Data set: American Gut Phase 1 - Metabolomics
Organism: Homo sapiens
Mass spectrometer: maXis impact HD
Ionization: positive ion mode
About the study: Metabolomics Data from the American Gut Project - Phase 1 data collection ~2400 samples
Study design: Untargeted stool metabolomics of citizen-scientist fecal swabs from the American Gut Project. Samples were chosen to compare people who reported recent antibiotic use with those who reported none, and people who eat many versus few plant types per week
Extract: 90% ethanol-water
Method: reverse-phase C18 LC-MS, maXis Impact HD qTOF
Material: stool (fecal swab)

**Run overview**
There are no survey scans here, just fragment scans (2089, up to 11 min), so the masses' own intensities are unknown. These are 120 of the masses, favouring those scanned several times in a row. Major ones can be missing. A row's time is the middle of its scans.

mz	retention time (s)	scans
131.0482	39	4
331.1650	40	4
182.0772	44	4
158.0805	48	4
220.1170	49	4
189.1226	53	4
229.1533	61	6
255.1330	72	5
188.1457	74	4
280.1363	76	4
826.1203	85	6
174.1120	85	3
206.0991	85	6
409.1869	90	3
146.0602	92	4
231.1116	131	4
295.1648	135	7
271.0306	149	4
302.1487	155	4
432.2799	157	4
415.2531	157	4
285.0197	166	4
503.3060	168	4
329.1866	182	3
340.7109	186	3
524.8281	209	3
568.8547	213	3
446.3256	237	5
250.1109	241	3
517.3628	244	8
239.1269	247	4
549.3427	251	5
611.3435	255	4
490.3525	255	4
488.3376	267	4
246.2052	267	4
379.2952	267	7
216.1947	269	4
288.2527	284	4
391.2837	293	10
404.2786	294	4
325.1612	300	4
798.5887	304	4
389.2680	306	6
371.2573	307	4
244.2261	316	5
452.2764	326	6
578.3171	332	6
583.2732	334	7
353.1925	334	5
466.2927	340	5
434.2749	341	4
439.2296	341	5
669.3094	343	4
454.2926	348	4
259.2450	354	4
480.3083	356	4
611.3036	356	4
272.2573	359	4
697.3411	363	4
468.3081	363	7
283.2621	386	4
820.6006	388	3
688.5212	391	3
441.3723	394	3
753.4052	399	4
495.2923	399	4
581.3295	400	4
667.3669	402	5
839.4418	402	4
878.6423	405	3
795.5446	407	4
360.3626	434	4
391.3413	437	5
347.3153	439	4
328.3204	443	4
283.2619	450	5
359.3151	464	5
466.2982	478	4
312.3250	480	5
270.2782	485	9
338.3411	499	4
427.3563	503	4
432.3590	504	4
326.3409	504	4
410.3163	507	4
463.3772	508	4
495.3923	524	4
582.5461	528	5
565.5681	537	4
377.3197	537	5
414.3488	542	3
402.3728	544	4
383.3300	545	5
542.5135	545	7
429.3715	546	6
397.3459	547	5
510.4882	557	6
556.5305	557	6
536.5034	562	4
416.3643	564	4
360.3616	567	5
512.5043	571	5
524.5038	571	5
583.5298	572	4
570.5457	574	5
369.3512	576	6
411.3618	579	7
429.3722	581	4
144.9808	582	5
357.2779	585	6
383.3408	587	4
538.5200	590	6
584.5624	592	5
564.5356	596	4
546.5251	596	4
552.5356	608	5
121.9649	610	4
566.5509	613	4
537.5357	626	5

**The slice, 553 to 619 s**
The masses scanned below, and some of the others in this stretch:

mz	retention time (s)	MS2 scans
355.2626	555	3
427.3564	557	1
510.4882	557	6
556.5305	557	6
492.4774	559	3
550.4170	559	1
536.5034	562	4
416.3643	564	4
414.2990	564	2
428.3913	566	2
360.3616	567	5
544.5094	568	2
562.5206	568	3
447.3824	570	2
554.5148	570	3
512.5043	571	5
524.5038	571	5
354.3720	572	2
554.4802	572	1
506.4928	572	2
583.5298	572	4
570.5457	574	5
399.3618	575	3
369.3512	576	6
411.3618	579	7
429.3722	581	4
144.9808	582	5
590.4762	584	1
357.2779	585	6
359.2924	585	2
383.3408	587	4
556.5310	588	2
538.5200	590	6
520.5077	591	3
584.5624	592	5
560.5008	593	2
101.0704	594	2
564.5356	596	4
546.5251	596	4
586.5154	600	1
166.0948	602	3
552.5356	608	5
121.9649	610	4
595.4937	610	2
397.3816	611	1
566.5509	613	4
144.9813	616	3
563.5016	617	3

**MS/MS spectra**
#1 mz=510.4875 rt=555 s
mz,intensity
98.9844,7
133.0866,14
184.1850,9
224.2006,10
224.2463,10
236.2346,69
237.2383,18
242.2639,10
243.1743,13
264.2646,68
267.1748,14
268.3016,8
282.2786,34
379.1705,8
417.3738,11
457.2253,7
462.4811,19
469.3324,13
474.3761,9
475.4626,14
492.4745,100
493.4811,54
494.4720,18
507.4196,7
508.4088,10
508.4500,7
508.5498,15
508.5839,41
ceramide; Cer 32:1;O2; C32H63NO3; [M+H]+.
Peak assignments: 224.2006: C14H26NO+; 236.2346: C16H30N+; 282.2786: C18H36NO+; 492.4745: C32H62NO2+ (loss of H2O)

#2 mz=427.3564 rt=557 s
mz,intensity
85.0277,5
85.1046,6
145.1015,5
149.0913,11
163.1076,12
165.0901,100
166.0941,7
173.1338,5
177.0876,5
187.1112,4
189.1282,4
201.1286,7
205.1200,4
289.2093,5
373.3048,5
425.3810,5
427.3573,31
Likely formula C29H46O2 ([M+H]+, ion C29H47O2+). Confidence 0.96. Likely class: Prenol lipids.
Peak assignments: 85.0277: C4H5O2+; 145.1015: C11H13+; 165.0901: C10H13O2+; 187.1112: C13H15O+; 205.1200: C13H17O2+; 373.3048: C25H41O2+ (loss of C4H6); 427.3573: precursor
Candidates for C29H46O2 [M+H]+, with the chance of each: CC(C)=CCCC(C)=CCCC(C)CCCC1(C)CCc2c(C)c(O)c(C)c(C)c2O1 0.31; Cc1c(C)c2c(c(C)c1O)CCC(C)(CCCC(C)CC=CC(C)C=CCC(C)C)O2 0.03; not listed 0.66

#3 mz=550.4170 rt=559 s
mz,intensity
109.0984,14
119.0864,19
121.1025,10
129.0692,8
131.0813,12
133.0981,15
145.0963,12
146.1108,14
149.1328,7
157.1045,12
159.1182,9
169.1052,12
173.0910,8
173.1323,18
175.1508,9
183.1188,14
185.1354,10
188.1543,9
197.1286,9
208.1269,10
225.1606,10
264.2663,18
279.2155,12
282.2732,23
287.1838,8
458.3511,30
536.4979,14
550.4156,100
By mass alone: 173.1323 C13H17+, 149.1328 C11H17+, 129.0692 C10H9+.

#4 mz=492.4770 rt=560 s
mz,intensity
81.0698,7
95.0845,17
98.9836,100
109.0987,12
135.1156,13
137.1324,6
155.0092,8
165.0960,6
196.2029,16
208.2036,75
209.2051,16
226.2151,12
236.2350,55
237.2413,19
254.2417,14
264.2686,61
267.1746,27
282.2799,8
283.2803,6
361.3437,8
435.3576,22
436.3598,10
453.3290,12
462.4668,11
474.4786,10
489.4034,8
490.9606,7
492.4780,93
Appears at about the same time as scan 1, and the two masses fit one molecule, C32H63NO3, as [M+H]+ there and [M+H-H2O]+ here. So this ion is probably C32H62NO2+.

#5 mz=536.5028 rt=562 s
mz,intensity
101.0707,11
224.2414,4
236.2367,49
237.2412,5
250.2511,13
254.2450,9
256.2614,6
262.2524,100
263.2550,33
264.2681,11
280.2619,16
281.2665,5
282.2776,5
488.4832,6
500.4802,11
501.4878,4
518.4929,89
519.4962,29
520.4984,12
Ion formula C34H66NO3+; adduct and structure open. Confidence 1.00. Likely class: Sphingolipids.
Peak assignments: 236.2367: C16H30N+; 250.2511: C17H32N+; 254.2450: C16H32NO+; 256.2614: C16H34NO+; 262.2524: C18H32N+; 264.2681: C18H34N+; 280.2619: C18H34NO+; 282.2776: C18H36NO+; 488.4832: C33H62NO+ (loss of CH4O2); 500.4802: C34H62NO+ (loss of 2 H2O); 518.4929: C34H64NO2+ (loss of H2O)

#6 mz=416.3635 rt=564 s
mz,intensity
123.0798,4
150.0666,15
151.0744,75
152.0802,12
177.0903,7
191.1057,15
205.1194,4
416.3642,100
Tentative formulas, best first: C26H46N3O+, score 0.17.

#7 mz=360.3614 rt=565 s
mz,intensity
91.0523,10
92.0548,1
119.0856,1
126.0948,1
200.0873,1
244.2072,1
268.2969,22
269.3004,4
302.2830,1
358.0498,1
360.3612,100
Tentatively Cetalkonium, CCCCCCCCCCCCCCCC[N+](C)(C)Cc1ccccc1 or a related isomer (C25H46N, [M]+). Confidence 0.60. Likely class: Benzene and substituted derivatives. A better scan would help confirm this.
Peak assignments: 119.0856: C9H11+; 268.2969: C18H38N+ (loss of C7H8); 302.2830: C21H36N+ (loss of C4H10); 360.3612: precursor

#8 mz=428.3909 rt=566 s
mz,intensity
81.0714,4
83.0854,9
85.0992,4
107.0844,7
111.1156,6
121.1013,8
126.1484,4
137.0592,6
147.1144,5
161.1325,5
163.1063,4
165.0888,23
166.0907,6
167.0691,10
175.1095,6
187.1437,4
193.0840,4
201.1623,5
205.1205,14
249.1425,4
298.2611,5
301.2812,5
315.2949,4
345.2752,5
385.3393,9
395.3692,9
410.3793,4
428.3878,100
Neutral losses: H2O to 410.3793. By mass alone: 163.1063 C6H15N2O3+, 161.1325 C12H17+, 121.1013 C9H13+, 111.1156 C8H15+, 83.0854 C6H11+.

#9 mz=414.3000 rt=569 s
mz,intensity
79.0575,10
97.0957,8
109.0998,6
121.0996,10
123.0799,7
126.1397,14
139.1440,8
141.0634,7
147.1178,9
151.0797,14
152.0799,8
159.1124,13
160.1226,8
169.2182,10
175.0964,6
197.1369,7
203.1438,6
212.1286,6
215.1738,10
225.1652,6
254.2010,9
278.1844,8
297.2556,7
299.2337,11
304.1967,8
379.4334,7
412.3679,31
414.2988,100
Best ion formula, uncertain: C26H40NO3+.

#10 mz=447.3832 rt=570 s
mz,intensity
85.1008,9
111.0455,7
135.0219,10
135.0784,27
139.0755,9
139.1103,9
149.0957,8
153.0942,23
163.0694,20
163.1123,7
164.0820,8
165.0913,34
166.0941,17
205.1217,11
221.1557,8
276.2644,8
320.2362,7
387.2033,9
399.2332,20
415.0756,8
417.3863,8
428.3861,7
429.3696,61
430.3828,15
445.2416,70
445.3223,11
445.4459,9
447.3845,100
Best ion formula, uncertain: C29H51O3+.

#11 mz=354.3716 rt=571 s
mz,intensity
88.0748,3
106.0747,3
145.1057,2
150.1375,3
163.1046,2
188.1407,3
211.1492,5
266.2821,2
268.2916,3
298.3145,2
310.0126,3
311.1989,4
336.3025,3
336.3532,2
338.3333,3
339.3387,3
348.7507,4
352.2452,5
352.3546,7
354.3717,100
Best ion formula, uncertain: C23H48NO+. A better scan would help confirm this.

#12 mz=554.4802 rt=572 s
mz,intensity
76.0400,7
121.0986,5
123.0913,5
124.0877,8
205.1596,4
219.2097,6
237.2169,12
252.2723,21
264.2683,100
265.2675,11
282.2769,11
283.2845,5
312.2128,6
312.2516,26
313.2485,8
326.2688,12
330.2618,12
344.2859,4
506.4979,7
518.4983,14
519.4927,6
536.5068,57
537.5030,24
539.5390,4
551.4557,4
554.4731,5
Tentatively CC(C)CCCCCCCCCCCC(=O)OC(CCCCCCCCCCC(C)C)CC(=O)NCC(=O)O or a related isomer (C33H63NO5, [M+H]+). Confidence 0.51. Likely class: Carboxylic acids and derivatives. A better scan would help confirm this.
Peak assignments: 76.0400: C2H6NO2+; 219.2097: C16H27+; 264.2683: C18H34N+; 282.2769: C18H36NO+; 312.2128: C17H30NO4+; 312.2516: C18H34NO3+; 326.2688: C19H36NO3+; 330.2618: C18H36NO4+; 554.4731: precursor
Candidates for C33H63NO5 [M+H]+, with the chance of each: CC(C)CCCCCCCCCCCC(=O)OC(CCCCCCCCCCC(C)C)CC(=O)NCC(=O)O 0.14; Topostin B-553, CCCCCCCCCCCCCC(CC(=O)NCC(=O)O)OC(=O)CCCCCCCCCCCC(C)C 0.09; not listed 0.77

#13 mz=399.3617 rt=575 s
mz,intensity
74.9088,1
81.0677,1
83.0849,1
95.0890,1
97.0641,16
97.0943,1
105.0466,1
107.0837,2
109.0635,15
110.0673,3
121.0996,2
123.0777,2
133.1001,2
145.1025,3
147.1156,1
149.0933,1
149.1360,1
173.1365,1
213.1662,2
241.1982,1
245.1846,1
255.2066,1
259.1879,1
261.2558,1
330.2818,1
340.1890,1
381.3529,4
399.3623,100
Likely formula C28H46O ([M+H]+, ion C28H47O+). Confidence 0.92. Likely class: Steroids and steroid derivatives. A better scan would help confirm this.
Peak assignments: 83.0849: C6H11+; 97.0641: C6H9O+; 107.0837: C8H11+; 109.0635: C7H9O+; 121.0996: C9H13+; 133.1001: C10H13+; 147.1156: C11H15+; 261.2558: C19H33+; 399.3623: precursor
Candidates for C28H46O [M+H]+, with the chance of each: campest-4-en-3-one, CC(C)C(C)CCC(C)C1CCC2C3CCC4=CC(=O)CCC4(C)C3CCC12C 0.43; CCC(C)CCCC(C)C1CCC2C3CCC4=CC(=O)CCC4(C)C3CCC12C 0.09; CCC(CCCC1CCC2C3CCC4=CC(=O)CCC4(C)C3CCC12C)C(C)C 0.04; CC(C)CCCC(C)C1CCC2C3C(C)CC4=CC(=O)CCC4(C)C3CCC12C 0.04; CC(C)CCCC(C)C1CCC2C3CC(C)C4=CC(=O)CCC4(C)C3CCC12C 0.04; not listed 0.36

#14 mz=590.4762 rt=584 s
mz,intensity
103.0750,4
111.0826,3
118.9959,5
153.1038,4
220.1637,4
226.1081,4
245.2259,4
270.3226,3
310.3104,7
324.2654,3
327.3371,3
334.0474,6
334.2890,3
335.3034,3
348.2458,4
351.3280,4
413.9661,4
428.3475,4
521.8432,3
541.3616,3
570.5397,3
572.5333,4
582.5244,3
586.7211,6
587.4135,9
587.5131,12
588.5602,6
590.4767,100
Best ion formula, uncertain: C34H65NNaO5+. This ion alone may not settle the call.

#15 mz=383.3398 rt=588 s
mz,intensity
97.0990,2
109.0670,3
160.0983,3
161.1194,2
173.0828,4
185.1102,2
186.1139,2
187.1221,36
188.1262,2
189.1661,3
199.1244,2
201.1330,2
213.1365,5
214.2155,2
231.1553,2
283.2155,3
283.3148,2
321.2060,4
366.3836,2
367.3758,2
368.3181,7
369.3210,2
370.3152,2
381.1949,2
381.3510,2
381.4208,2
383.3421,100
Best ion formula, uncertain: C26H43N2+. A better scan would help confirm this. Confidence 0.82.
Peak assignments: 187.1221: C12H15N2+; 213.1365: C14H17N2+; 283.2155: C19H27N2+; 383.3421: precursor

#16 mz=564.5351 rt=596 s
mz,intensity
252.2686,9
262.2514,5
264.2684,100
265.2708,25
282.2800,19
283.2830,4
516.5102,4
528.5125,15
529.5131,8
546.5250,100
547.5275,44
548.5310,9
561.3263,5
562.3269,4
[M+H]+ of Cer 18:1;O2/18:1, C36H69NO3 (rule-based lipid annotation). Double-bond positions are not determined.
Peak assignments: 252.2686: C17H34N+; 262.2514: C18H32N+; 264.2684: C18H34N+; 516.5102: C35H66NO+ (loss of CH4O2); 528.5125: C36H66NO+ (loss of 2 H2O); 546.5250: C36H68NO2+ (loss of H2O)

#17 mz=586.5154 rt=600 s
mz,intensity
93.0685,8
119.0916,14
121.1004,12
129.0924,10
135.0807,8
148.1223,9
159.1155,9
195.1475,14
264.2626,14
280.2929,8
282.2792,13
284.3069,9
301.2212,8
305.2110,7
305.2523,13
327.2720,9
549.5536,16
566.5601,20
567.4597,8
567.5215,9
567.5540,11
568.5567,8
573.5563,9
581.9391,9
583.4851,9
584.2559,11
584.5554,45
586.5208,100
Comes out with scan 16, and the two masses fit one molecule, C36H69NO3, as [M+H]+ there and [M+Na]+ here. Going by this scan only: Best ion formula, uncertain: C38H68NO3+. A better scan would help confirm this.

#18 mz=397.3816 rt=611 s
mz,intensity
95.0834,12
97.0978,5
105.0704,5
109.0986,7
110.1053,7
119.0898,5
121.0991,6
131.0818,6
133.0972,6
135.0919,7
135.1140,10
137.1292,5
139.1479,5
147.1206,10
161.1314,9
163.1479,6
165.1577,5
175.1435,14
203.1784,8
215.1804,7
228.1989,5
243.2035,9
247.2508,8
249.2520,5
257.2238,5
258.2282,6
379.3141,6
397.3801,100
Ion formula C29H49+; adduct and structure open. A better scan would help confirm this.

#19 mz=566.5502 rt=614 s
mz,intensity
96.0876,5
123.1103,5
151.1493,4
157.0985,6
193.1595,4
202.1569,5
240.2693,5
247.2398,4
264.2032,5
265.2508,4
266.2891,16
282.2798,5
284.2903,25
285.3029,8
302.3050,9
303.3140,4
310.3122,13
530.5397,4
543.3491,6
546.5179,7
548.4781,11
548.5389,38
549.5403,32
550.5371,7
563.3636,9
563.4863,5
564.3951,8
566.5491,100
Likely formula C36H71NO3 ([M+H]+, ion C36H72NO3+).

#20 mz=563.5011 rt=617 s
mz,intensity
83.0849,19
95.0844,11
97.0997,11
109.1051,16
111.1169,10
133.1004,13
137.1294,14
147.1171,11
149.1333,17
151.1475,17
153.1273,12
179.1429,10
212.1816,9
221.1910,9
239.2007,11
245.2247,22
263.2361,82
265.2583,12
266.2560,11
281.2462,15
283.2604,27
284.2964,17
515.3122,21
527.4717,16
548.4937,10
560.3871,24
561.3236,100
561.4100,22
Best ion formula, uncertain: C36H67O4+. Confidence 0.61.
Peak assignments: 83.0849: C6H11+; 95.0844: C7H11+; 97.0997: C7H13+; 111.1169: C8H15+; 133.1004: C10H13+; 147.1171: C11H15+; 151.1475: C11H19+; 153.1273: C10H17O+; 179.1429: C12H19O+; 239.2007: C15H27O2+; 245.2247: C18H29+; 263.2361: C18H31O+; 281.2462: C18H33O2+; 283.2604: C18H35O2+

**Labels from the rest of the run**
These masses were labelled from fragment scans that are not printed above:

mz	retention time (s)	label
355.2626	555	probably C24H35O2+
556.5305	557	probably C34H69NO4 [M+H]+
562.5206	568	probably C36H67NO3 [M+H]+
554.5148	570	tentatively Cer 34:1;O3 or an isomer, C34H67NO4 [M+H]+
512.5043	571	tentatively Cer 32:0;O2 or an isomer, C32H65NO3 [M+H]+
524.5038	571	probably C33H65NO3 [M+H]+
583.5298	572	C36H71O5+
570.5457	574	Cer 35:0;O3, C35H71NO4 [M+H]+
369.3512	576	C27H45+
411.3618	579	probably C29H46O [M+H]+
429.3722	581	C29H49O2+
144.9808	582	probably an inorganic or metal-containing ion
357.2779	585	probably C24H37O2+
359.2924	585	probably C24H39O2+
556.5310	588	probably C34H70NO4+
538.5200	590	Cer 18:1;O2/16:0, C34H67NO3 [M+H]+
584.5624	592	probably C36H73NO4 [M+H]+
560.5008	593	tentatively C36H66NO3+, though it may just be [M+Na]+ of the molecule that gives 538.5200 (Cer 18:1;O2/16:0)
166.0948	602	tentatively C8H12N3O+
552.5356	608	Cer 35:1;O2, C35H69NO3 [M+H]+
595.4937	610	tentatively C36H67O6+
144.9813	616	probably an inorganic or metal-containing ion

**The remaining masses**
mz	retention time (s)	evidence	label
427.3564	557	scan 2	probably C29H46O2 [M+H]+
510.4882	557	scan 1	Cer 32:1;O2, C32H63NO3 [M+H]+
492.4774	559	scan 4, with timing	probably [M+H-H2O]+ of the molecule that gives 510.4882 (Cer 32:1;O2)
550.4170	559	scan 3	unassigned
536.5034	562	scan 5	C34H66NO3+
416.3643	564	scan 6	unassigned
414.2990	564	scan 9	tentatively C26H40NO3+
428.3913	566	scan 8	unassigned
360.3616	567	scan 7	tentatively Cetalkonium or an isomer, C25H46N [M]+, usually a lab contaminant
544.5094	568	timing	probably [M+H-H2O]+ of the molecule that gives 562.5206 (C36H67NO3)
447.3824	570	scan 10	tentatively C29H51O3+
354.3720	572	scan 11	tentatively C23H48NO+
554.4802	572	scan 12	tentatively CC(C)CCCCCCCCCCCC(=O)OC(CCCCCCCCCCC(C)C)CC(=O)NCC(=O)O or an isomer, C33H63NO5 [M+H]+
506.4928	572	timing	probably [M+H-H2O]+ of the molecule that gives 524.5038 (C33H65NO3)
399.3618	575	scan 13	probably C28H46O [M+H]+
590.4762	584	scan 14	tentatively C34H65NNaO5+
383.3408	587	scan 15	tentatively C26H43N2+
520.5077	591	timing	probably [M+H-H2O]+ of the molecule that gives 538.5200 (Cer 18:1;O2/16:0)
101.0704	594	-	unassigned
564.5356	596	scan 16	Cer 18:1;O2/18:1, C36H69NO3 [M+H]+
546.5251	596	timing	probably [M+H-H2O]+ of the molecule that gives 564.5356 (Cer 18:1;O2/18:1)
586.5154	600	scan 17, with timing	tentatively C38H68NO3+, though it may just be [M+Na]+ of the molecule that gives 564.5356 (Cer 18:1;O2/18:1)
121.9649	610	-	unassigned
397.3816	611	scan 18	probably C29H49+
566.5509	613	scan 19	probably C36H71NO3 [M+H]+
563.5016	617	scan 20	tentatively C36H67O4+

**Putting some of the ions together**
- At 557 s, 2 masses probably come from one molecule, Cer 32:1;O2 (C32H63NO3): 510.4882 [M+H]+ and 492.4774 [M+H-H2O]+.
- At 568 s, 2 masses probably come from one molecule, C36H67NO3: 562.5206 [M+H]+ and 544.5094 [M+H-H2O]+.
- At 571 s, 2 masses probably come from one molecule, C33H65NO3: 524.5038 [M+H]+ and 506.4928 [M+H-H2O]+.
- At 590 s, 2 masses probably come from one molecule, Cer 18:1;O2/16:0 (C34H67NO3): 538.5200 [M+H]+ and 520.5077 [M+H-H2O]+.
- At 596 s, 2 masses probably come from one molecule, Cer 18:1;O2/18:1 (C36H69NO3): 564.5356 [M+H]+ and 546.5251 [M+H-H2O]+.